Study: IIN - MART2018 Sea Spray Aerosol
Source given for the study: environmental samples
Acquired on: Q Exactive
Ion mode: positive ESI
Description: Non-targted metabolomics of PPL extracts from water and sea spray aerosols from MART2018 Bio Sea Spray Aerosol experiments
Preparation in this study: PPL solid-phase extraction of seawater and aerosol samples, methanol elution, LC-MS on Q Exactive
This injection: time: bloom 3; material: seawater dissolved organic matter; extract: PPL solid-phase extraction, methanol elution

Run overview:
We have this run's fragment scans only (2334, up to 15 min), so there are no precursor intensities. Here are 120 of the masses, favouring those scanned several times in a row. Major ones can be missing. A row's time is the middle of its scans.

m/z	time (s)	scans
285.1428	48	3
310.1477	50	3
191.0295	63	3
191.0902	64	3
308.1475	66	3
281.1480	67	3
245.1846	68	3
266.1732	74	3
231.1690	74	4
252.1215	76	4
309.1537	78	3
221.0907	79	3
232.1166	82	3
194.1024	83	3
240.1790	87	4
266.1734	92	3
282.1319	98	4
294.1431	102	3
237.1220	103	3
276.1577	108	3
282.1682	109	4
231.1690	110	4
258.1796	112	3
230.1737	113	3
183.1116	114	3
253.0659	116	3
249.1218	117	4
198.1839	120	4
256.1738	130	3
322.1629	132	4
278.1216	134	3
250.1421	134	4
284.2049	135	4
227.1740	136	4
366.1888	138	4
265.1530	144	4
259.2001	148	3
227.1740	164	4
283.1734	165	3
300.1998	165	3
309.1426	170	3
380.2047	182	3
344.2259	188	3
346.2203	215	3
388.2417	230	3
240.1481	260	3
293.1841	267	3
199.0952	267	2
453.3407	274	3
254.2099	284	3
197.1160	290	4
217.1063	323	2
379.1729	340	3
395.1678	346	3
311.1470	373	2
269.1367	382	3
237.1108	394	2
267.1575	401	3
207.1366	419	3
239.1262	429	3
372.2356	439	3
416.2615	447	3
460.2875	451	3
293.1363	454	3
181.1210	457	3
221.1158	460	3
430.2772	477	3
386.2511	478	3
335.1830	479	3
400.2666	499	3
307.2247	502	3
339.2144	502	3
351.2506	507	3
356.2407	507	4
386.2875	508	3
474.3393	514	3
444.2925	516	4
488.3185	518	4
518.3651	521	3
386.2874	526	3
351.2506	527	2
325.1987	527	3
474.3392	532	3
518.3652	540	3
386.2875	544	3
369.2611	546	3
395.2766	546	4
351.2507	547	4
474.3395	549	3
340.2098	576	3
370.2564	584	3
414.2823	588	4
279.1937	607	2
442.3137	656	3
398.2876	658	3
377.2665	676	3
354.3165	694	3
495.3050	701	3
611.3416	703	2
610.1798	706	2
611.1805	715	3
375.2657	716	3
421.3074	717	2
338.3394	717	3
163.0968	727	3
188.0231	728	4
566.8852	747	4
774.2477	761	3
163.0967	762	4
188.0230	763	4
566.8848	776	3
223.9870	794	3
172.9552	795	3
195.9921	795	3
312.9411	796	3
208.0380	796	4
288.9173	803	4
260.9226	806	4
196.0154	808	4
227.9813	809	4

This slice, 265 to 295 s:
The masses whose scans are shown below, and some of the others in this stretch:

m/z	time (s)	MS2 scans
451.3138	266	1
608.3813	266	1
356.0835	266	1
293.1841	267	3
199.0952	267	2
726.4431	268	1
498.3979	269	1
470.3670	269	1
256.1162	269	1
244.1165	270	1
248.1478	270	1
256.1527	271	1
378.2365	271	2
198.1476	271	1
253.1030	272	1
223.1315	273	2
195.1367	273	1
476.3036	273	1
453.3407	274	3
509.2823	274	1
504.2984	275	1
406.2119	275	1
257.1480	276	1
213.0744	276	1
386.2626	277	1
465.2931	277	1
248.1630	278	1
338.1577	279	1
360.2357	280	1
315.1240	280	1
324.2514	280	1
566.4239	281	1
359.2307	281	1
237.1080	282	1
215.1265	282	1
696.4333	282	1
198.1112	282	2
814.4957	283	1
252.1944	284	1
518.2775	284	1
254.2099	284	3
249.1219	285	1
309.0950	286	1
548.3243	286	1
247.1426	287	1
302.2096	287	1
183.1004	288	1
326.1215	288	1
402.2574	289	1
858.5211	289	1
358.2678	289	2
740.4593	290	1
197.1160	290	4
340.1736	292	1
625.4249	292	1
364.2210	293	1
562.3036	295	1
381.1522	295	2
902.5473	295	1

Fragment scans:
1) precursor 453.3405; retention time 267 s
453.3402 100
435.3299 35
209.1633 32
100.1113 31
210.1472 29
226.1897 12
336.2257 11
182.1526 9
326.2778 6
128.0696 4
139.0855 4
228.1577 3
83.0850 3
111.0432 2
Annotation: The ion is C24H45N4O4+. (p = 1.00). Class: Lactams.
Peak assignments:
  m/z 453.3402 C24H45N4O4+ precursor
  m/z 435.3299 C24H43N4O3+
  m/z 336.2257 C18H30N3O3+
  m/z 326.2778 C18H36N3O2+
  m/z 228.1577 C12H22NO3+
  m/z 226.1897 C12H24N3O+
  m/z 210.1472 C12H20NO2+
  m/z 209.1633 C12H21N2O+
  m/z 182.1526 C11H20NO+
  m/z 139.0855 C7H11N2O+
  m/z 128.0696 C6H10NO2+
  m/z 111.0432 C6H7O2+
  m/z 100.1113 C6H14N+
  m/z 83.0850 C6H11+

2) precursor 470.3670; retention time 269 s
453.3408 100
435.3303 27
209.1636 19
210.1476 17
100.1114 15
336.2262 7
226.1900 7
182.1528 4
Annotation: Tentatively O=C1CCCCC(=O)NCCCCCCNC(=O)CCCCC(=O)NCCCCCCN1 (C24H44N4O4, [M+NH4]+). (p = 0.68). Class: Lactams.
Peak assignments:
  m/z 453.3408 C24H45N4O4+
  m/z 435.3303 C24H43N4O3+
  m/z 226.1900 C12H24N3O+
  m/z 210.1476 C12H20NO2+
  m/z 209.1636 C12H21N2O+
  m/z 182.1528 C11H20NO+
  m/z 100.1114 C6H14N+
Structure candidates for C24H44N4O4 [M+NH4]+, most likely first:
  0.68 O=C1CCCCC(=O)NCCCCCCNC(=O)CCCCC(=O)NCCCCCCN1
  0.32 none of these

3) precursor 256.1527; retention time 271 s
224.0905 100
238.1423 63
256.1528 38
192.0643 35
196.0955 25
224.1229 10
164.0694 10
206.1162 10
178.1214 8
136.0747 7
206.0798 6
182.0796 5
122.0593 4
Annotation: Ion formula probably C13H22NO4+. Another ion of the same compound would help confirm this. Much of the strong signal is not assigned to this ion.

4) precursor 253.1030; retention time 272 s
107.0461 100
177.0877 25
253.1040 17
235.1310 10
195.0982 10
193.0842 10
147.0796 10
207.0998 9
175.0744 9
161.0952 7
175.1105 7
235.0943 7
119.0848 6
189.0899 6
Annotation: C11H18NaO5+; most likely C11H18O5 as [M+Na]+. No structure assigned. Another ion of the same compound would help confirm this. (p = 0.89).
Peak assignments:
  m/z 253.1040 C11H18NaO5+ precursor
  m/z 195.0982 C9H16NaO3+
  m/z 193.0842 C11H13O3+
  m/z 177.0877 C9H14NaO2+
  m/z 175.0744 C11H11O2+
  m/z 161.0952 C11H13O+
  m/z 147.0796 C10H11O+
  m/z 119.0848 C9H11+
  m/z 107.0461 C5H8NaO+

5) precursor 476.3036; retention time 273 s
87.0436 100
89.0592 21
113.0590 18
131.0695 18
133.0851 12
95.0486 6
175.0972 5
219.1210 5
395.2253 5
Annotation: Likely decaethylene glycol, OCCOCCOCCOCCOCCOCCOCCOCCOCCOCCO (C20H42O11, [M+NH4]+). (p = 0.72). Class: Organooxygen compounds.
Peak assignments:
  m/z 395.2253 C18H35O9+
  m/z 219.1210 C10H19O5+
  m/z 133.0851 C6H13O3+
  m/z 131.0695 C6H11O3+
  m/z 113.0590 C6H9O2+
  m/z 95.0486 C6H7O+
  m/z 89.0592 C4H9O2+
  m/z 87.0436 C4H7O2+
Structure candidates for C20H42O11 [M+NH4]+, most likely first:
  0.72 decaethylene glycol, OCCOCCOCCOCCOCCOCCOCCOCCOCCOCCO
  0.03 COC(COCCOCCOCCOCCOCCOCCOCCOCCO)OC
  0.25 none of these

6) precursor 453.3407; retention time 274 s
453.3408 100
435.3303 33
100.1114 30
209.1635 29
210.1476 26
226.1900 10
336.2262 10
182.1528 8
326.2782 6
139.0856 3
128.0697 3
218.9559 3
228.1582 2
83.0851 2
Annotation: Comes out with scan 2, and the two masses fit one molecule, C24H44N4O4, as [M+NH4]+ there and [M+H]+ here. The ion is then C24H45N4O4+.
Peak assignments:
  m/z 453.3408 C24H45N4O4+ precursor
  m/z 435.3303 C24H43N4O3+
  m/z 336.2262 C18H30N3O3+
  m/z 326.2782 C18H36N3O2+
  m/z 228.1582 C12H22NO3+
  m/z 226.1900 C12H24N3O+
  m/z 210.1476 C12H20NO2+
  m/z 209.1635 C12H21N2O+
  m/z 182.1528 C11H20NO+
  m/z 139.0856 C7H11N2O+
  m/z 128.0697 C6H10NO2+
  m/z 100.1114 C6H14N+
  m/z 83.0851 C6H11+

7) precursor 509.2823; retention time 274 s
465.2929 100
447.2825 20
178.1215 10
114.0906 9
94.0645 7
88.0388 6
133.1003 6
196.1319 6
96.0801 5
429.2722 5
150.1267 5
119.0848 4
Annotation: Ion formula probably C26H41N2O8+. (p = 0.65).
Peak assignments:
  m/z 465.2929 C25H41N2O6+
  m/z 447.2825 C25H39N2O5+
  m/z 429.2722 C25H37N2O4+
  m/z 196.1319 C11H18NO2+
  m/z 178.1215 C11H16NO+
  m/z 150.1267 C10H16N+
  m/z 133.1003 C10H13+
  m/z 119.0848 C9H11+
  m/z 114.0906 C6H12NO+
  m/z 96.0801 C6H10N+
  m/z 94.0645 C6H8N+
  m/z 88.0388 C3H6NO2+

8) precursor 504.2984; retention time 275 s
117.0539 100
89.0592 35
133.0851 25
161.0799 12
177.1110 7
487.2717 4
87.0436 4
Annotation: Likely COC(=O)COCCOCCOCCOCCOCCOCCOCCOCCOCCO (C21H42O12, [M+NH4]+). (p = 0.79). Class: Carboxylic acids and derivatives.
Peak assignments:
  m/z 487.2717 C21H43O12+
  m/z 177.1110 C8H17O4+
  m/z 161.0799 C7H13O4+
  m/z 133.0851 C6H13O3+
  m/z 117.0539 C5H9O3+
  m/z 89.0592 C4H9O2+
  m/z 87.0436 C4H7O2+
Structure candidates for C21H42O12 [M+NH4]+, most likely first:
  0.79 COC(=O)COCCOCCOCCOCCOCCOCCOCCOCCOCCO
  0.21 none of these

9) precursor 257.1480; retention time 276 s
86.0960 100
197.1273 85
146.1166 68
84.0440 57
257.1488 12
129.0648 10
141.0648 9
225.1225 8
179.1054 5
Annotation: C12H21N2O4+; most likely C12H20N2O4 as [M+H]+. No structure assigned. (p = 0.82). Class: Carboxylic acids and derivatives.
Peak assignments:
  m/z 257.1488 C12H21N2O4+ precursor
  m/z 225.1225 C11H17N2O3+
  m/z 197.1273 C10H17N2O2+
  m/z 179.1054 C11H15O2+
  m/z 146.1166 C7H16NO2+
  m/z 141.0648 C6H9N2O2+
  m/z 129.0648 C5H9N2O2+
  m/z 86.0960 C5H12N+
  m/z 84.0440 C4H6NO+

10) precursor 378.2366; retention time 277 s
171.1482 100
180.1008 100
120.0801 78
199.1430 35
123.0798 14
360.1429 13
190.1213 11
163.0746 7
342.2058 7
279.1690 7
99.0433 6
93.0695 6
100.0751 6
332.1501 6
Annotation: C20H32N3O4+; most likely C20H31N3O4 as [M+H]+. No structure assigned. (p = 0.95). Class: Polypeptides.
Peak assignments:
  m/z 279.1690 C15H23N2O3+
  m/z 199.1430 C10H19N2O2+
  m/z 190.1213 C12H16NO+
  m/z 180.1008 C10H14NO2+
  m/z 171.1482 C9H19N2O+
  m/z 163.0746 C10H11O2+
  m/z 123.0798 C8H11O+
  m/z 120.0801 C8H10N+
  m/z 100.0751 C5H10NO+
  m/z 99.0433 C5H7O2+
  m/z 93.0695 C7H9+
Structure candidates for C20H31N3O4 [M+H]+, most likely first:
  0.21 COC(=O)C(Cc1ccccc1)NC(=O)C(NC(=O)C(N)C(C)C)C(C)C (in silico)
  0.79 none of these

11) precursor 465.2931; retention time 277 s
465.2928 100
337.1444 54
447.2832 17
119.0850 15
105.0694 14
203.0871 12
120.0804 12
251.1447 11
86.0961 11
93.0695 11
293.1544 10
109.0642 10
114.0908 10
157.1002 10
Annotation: Mass differences fit H2O to 447.2832. Fragments with one fitting formula: 157.1002 C12H13+, 120.0804 C8H10N+, 119.0850 C9H11+, 114.0908 C6H12NO+, 109.0642 C7H9O+, 105.0694 C8H9+, 93.0695 C7H9+, 86.0961 C5H12N+. Commonly read as 120.0804 (phenylalanine immonium), 86.0961 (leucine or isoleucine immonium), though other structures fit. No confident formula. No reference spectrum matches.

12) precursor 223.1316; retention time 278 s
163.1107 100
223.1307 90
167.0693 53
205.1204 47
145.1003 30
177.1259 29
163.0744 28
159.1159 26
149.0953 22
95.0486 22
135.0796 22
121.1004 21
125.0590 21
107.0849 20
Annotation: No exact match. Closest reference: 2-(6-hydroxy-6-methyloctyl)-2H-furan-5-one, CCC(C)(O)CCCCCC1C=CC(=O)O1 ([M+H-H2O]+ 209.1536), shifted by +13.9793 (+O -H2). Ion formula C13H19O3+. Treat the relationship as a lead only.
Peak assignments:
  m/z 223.1307 C13H19O3+ precursor
  m/z 205.1204 C13H17O2+
  m/z 177.1259 C12H17O+
  m/z 167.0693 C9H11O3+
  m/z 163.1107 C11H15O+
  m/z 163.0744 C10H11O2+
  m/z 149.0953 C10H13O+
  m/z 145.1003 C11H13+
  m/z 135.0796 C9H11O+
  m/z 125.0590 C7H9O2+
  m/z 121.1004 C9H13+
  m/z 107.0849 C8H11+
  m/z 95.0486 C6H7O+

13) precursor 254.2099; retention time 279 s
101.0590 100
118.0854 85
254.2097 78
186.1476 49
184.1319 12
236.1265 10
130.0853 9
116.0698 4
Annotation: The ion is C15H28NO2+. (p = 1.00).
Peak assignments:
  m/z 254.2097 C15H28NO2+ precursor
  m/z 186.1476 C10H20NO2+
  m/z 184.1319 C10H18NO2+
  m/z 130.0853 C6H12NO2+
  m/z 118.0854 C5H12NO2+
  m/z 116.0698 C5H10NO2+
  m/z 101.0590 C5H9O2+

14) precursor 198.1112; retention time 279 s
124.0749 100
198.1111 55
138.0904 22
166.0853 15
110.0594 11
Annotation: C10H16NO3+; most likely C10H15NO3 as [M+H]+. No structure assigned. (p = 0.73).
Peak assignments:
  m/z 198.1111 C10H16NO3+ precursor
  m/z 166.0853 C9H12NO2+
  m/z 138.0904 C8H12NO+
  m/z 124.0749 C7H10NO+
  m/z 110.0594 C6H8NO+

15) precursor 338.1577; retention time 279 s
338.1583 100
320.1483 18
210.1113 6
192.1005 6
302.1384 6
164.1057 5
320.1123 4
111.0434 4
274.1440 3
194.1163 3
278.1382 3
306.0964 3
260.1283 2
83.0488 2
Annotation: C17H24NO6+; most likely C17H23NO6 as [M+H]+. No structure assigned.

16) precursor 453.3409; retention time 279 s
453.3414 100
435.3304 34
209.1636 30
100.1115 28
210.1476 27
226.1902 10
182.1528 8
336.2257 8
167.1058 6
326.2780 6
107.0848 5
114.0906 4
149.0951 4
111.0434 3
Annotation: Appears at about the same time as scan 2, and the two masses fit one molecule, C24H44N4O4, as [M+NH4]+ there and [M+H]+ here. That would make the ion C24H45N4O4+.
Peak assignments:
  m/z 453.3414 C24H45N4O4+ precursor
  m/z 435.3304 C24H43N4O3+
  m/z 336.2257 C18H30N3O3+
  m/z 326.2780 C18H36N3O2+
  m/z 226.1902 C12H24N3O+
  m/z 210.1476 C12H20NO2+
  m/z 209.1636 C12H21N2O+
  m/z 182.1528 C11H20NO+
  m/z 167.1058 C10H15O2+
  m/z 149.0951 C10H13O+
  m/z 114.0906 C6H12NO+
  m/z 111.0434 C6H7O2+
  m/z 107.0848 C8H11+
  m/z 100.1115 C6H14N+

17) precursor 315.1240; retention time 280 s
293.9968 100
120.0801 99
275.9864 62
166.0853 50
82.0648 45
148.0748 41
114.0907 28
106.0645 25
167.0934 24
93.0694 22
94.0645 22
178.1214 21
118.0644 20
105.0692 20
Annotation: Fragments with one fitting formula: 120.0801 C8H10N+, 118.0644 C8H8N+, 114.0907 C6H12NO+, 106.0645 C7H8N+, 105.0692 C8H9+, 94.0645 C6H8N+, 93.0694 C7H9+, 82.0648 C5H8N+. Commonly read as 120.0801 (phenylalanine immonium), though other structures fit. No confident formula. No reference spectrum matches.

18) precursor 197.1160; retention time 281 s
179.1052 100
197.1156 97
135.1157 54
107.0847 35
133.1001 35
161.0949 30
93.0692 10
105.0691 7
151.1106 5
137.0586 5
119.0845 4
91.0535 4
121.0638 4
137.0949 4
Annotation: Neutral formula C11H16O3 ([M+H]+); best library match Loliolide, SMILES CC1(C)CC(O)CC2(C)OC(=O)C=C12. Stereochemistry is not determined. (Benzofurans).
Peak assignments:
  m/z 197.1156 C11H17O3+ precursor
  m/z 179.1052 C11H15O2+
  m/z 161.0949 C11H13O+
  m/z 151.1106 C10H15O+
  m/z 137.0949 C9H13O+
  m/z 137.0586 C8H9O2+
  m/z 135.1157 C10H15+
  m/z 133.1001 C10H13+
  m/z 121.0638 C8H9O+
  m/z 119.0845 C9H11+
  m/z 107.0847 C8H11+
  m/z 105.0691 C8H9+
  m/z 93.0692 C7H9+
  m/z 91.0535 C7H7+

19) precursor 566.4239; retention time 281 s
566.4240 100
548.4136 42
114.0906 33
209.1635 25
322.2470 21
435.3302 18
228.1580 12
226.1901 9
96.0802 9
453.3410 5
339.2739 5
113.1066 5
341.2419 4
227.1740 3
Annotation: Tentatively O=C1CCCCCNC(=O)CCCCCNC(=O)CCCCCNC(=O)CCCCCNC(=O)CCCCCN1 (C30H55N5O5, [M+H]+). (p = 0.58).
Peak assignments:
  m/z 566.4240 C30H56N5O5+ precursor
  m/z 548.4136 C30H54N5O4+
  m/z 453.3410 C24H45N4O4+
  m/z 435.3302 C24H43N4O3+
  m/z 341.2419 C18H33N2O4+
  m/z 339.2739 C18H35N4O2+
  m/z 322.2470 C18H32N3O2+
  m/z 228.1580 C12H22NO3+
  m/z 227.1740 C12H23N2O2+
  m/z 226.1901 C12H24N3O+
  m/z 209.1635 C12H21N2O+
  m/z 114.0906 C6H12NO+
  m/z 113.1066 C6H13N2+
  m/z 96.0802 C6H10N+
Structure candidates for C30H55N5O5 [M+H]+, most likely first:
  0.58 O=C1CCCCCNC(=O)CCCCCNC(=O)CCCCCNC(=O)CCCCCNC(=O)CCCCCN1
  0.42 none of these

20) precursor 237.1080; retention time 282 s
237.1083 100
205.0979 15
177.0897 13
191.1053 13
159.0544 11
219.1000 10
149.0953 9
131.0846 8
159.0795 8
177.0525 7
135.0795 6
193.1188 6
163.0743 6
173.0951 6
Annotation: The ion is C11H18NaO4+. Another ion of the same compound would help confirm this. (p = 0.98).
Peak assignments:
  m/z 237.1083 C11H18NaO4+ precursor
  m/z 193.1188 C10H18NaO2+
  m/z 177.0897 C11H13O2+
  m/z 163.0743 C10H11O2+
  m/z 159.0795 C11H11O+
  m/z 149.0953 C10H13O+
  m/z 135.0795 C9H11O+
  m/z 131.0846 C10H11+

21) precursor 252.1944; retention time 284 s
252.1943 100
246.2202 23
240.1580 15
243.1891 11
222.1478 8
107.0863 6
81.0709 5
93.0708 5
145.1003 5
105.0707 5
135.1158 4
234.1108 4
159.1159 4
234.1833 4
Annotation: The ion is C15H26NO2+. Another ion of the same compound would help confirm this.

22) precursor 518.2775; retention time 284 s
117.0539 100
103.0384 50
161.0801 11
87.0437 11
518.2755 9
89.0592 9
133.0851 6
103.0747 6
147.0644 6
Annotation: Tentatively COC(=O)COCCOCCOCCOCCOCCOCCOCCOCCOCC(=O)O (C21H40O13, [M+NH4]+). (p = 0.67).
Peak assignments:
  m/z 518.2755 C21H44NO13+ precursor
  m/z 161.0801 C7H13O4+
  m/z 147.0644 C6H11O4+
  m/z 133.0851 C6H13O3+
  m/z 117.0539 C5H9O3+
  m/z 103.0747 C5H11O2+
  m/z 103.0384 C4H7O3+
  m/z 89.0592 C4H9O2+
  m/z 87.0437 C4H7O2+
Structure candidates for C21H40O13 [M+NH4]+, most likely first:
  0.67 COC(=O)COCCOCCOCCOCCOCCOCCOCCOCCOCC(=O)O
  0.33 none of these

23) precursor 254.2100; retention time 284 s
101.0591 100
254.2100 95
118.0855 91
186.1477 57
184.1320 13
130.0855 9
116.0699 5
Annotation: The ion is C15H28NO2+. (p = 1.00).
Peak assignments:
  m/z 254.2100 C15H28NO2+ precursor
  m/z 186.1477 C10H20NO2+
  m/z 184.1320 C10H18NO2+
  m/z 130.0855 C6H12NO2+
  m/z 118.0855 C5H12NO2+
  m/z 116.0699 C5H10NO2+
  m/z 101.0591 C5H9O2+

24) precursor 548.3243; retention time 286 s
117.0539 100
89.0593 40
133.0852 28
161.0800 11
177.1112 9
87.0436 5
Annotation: Likely COC(=O)COCCOCCOCCOCCOCCOCCOCCOCCOCCOCCO (C23H46O13, [M+NH4]+). (p = 0.73). Class: Carboxylic acids and derivatives.
Peak assignments:
  m/z 177.1112 C8H17O4+
  m/z 161.0800 C7H13O4+
  m/z 133.0852 C6H13O3+
  m/z 117.0539 C5H9O3+
  m/z 89.0593 C4H9O2+
  m/z 87.0436 C4H7O2+
Structure candidates for C23H46O13 [M+NH4]+, most likely first:
  0.73 COC(=O)COCCOCCOCCOCCOCCOCCOCCOCCOCCOCCO
  0.04 O=C(O)CCOCCOCCOCCOCCOCCOCCOCCOCCOCCOCCO
  0.23 none of these

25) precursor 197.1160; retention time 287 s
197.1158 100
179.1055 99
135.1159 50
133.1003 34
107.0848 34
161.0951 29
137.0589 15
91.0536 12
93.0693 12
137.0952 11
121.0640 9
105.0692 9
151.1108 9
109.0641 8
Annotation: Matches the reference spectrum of Loliolide. Formula C11H16O3, ion [M+H]+, structure CC1(C)CC(O)CC2(C)OC(=O)C=C12. No standard was run, so an isomer is possible. Class: Organoheterocyclic compounds > Benzofurans.
Peak assignments:
  m/z 197.1158 C11H17O3+ precursor
  m/z 179.1055 C11H15O2+
  m/z 161.0951 C11H13O+
  m/z 151.1108 C10H15O+
  m/z 137.0952 C9H13O+
  m/z 137.0589 C8H9O2+
  m/z 135.1159 C10H15+
  m/z 133.1003 C10H13+
  m/z 121.0640 C8H9O+
  m/z 109.0641 C7H9O+
  m/z 107.0848 C8H11+
  m/z 105.0692 C8H9+
  m/z 93.0693 C7H9+
  m/z 91.0536 C7H7+

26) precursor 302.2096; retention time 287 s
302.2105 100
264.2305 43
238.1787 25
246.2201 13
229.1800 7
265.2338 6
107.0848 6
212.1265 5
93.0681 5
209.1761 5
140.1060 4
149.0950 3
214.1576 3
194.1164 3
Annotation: Ion formula probably C19H28NO2+.

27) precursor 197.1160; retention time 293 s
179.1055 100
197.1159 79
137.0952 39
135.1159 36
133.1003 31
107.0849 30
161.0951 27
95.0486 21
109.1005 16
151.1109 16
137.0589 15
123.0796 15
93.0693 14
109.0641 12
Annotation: [M+H]+ of C11H16O3; probably Loliolide, CC1(C)CC(O)CC2(C)OC(=O)C=C12 or a near isomer. (p = 0.79). Class: Benzofurans.
Peak assignments:
  m/z 197.1159 C11H17O3+ precursor
  m/z 179.1055 C11H15O2+
  m/z 161.0951 C11H13O+
  m/z 151.1109 C10H15O+
  m/z 137.0952 C9H13O+
  m/z 137.0589 C8H9O2+
  m/z 135.1159 C10H15+
  m/z 133.1003 C10H13+
  m/z 123.0796 C8H11O+
  m/z 109.1005 C8H13+
  m/z 109.0641 C7H9O+
  m/z 107.0849 C8H11+
  m/z 95.0486 C6H7O+
  m/z 93.0693 C7H9+
Structure candidates for C11H16O3 [M+H]+, most likely first:
  0.41 Loliolide, CC1(C)CC(O)CC2(C)OC(=O)C=C12
  0.59 none of these

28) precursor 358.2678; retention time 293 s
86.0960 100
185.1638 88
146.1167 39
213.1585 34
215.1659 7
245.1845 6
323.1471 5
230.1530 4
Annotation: Tentatively Leu-Leu-Ile, CCC(C)C(NC(=O)C(CC(C)C)NC(=O)C(N)CC(C)C)C(=O)O or a related isomer (C18H35N3O4, [M+H]+). (p = 0.50). Class: Polypeptides.
Peak assignments:
  m/z 245.1845 C12H25N2O3+
  m/z 230.1530 C15H20NO+
  m/z 213.1585 C11H21N2O2+
  m/z 185.1638 C10H21N2O+
  m/z 146.1167 C7H16NO2+
  m/z 86.0960 C5H12N+

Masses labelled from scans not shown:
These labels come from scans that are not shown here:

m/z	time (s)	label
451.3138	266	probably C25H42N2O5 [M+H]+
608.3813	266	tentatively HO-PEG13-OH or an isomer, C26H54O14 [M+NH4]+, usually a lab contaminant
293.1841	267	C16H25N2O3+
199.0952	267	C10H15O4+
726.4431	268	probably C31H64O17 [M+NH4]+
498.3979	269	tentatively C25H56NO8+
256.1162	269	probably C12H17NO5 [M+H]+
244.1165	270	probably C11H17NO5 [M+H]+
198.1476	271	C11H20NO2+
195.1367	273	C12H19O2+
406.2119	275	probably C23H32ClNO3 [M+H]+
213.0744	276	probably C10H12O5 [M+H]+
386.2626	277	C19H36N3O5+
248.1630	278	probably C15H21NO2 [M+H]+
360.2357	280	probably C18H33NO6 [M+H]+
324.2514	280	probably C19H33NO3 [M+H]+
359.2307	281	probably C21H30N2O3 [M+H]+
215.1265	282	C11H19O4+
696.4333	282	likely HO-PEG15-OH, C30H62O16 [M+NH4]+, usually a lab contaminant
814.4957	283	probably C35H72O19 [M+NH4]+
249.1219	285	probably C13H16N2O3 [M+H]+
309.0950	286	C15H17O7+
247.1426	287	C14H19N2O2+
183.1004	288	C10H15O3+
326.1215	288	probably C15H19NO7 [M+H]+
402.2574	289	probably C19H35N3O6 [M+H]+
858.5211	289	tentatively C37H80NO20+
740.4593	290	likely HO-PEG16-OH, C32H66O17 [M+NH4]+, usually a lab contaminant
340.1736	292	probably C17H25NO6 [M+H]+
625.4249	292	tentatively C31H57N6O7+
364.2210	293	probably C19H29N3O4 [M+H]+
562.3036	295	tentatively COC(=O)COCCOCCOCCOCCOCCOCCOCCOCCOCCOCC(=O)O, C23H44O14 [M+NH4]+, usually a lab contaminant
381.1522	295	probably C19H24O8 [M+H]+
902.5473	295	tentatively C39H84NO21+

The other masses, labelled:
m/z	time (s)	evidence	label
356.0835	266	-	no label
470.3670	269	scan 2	tentatively O=C1CCCCC(=O)NCCCCCCNC(=O)CCCCC(=O)NCCCCCCN1, C24H44N4O4 [M+NH4]+, usually a lab contaminant
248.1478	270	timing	probably [M+NH4]+ of the molecule that gives 253.1030 (C11H18O5)
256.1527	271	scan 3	tentatively C13H22NO4+ (the spectrum may be mixed)
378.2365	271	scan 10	probably C20H31N3O4 [M+H]+
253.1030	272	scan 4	probably C11H18O5 [M+Na]+
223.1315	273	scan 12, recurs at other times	C13H19O3+ (perhaps background, or a peak's tail)
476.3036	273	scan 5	likely decaethylene glycol, C20H42O11 [M+NH4]+, usually a lab contaminant
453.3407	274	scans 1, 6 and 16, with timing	probably [M+H]+ of the molecule that gives 470.3670 (tentatively O=C1CCCCC(=O)NCCCCCCNC(=O)CCCCC(=O)NCCCCCCN1), usually a lab contaminant
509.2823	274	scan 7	tentatively C26H41N2O8+
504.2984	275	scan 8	likely COC(=O)COCCOCCOCCOCCOCCOCCOCCOCCOCCO, C21H42O12 [M+NH4]+, usually a lab contaminant
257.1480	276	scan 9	probably C12H20N2O4 [M+H]+
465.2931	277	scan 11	no label
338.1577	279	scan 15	probably C17H23NO6 [M+H]+
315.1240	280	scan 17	no label
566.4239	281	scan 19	tentatively O=C1CCCCCNC(=O)CCCCCNC(=O)CCCCCNC(=O)CCCCCNC(=O)CCCCCN1, C30H55N5O5 [M+H]+, usually a lab contaminant
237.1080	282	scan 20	probably C11H18NaO4+
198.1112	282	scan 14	probably C10H15NO3 [M+H]+
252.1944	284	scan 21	probably C15H26NO2+
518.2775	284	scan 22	tentatively COC(=O)COCCOCCOCCOCCOCCOCCOCCOCCOCC(=O)O, C21H40O13 [M+NH4]+, usually a lab contaminant
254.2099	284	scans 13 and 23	C15H28NO2+
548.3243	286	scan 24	likely COC(=O)COCCOCCOCCOCCOCCOCCOCCOCCOCCOCCO, C23H46O13 [M+NH4]+, usually a lab contaminant
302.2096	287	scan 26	tentatively C19H28NO2+
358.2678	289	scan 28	tentatively Leu-Leu-Ile or an isomer, C18H35N3O4 [M+H]+
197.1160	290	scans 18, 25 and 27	putatively Loliolide, C11H16O3 [M+H]+

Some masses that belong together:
- At 269 s, 2 masses probably come from one molecule, tentatively O=C1CCCCC(=O)NCCCCCCNC(=O)CCCCC(=O)NCCCCCCN1 (C24H44N4O4), usually a lab contaminant: 470.3670 [M+NH4]+ and 453.3407 [M+H]+.
- At 272 s, 2 masses probably come from one molecule, C11H18O5: 253.1030 [M+Na]+ and 248.1478 [M+NH4]+.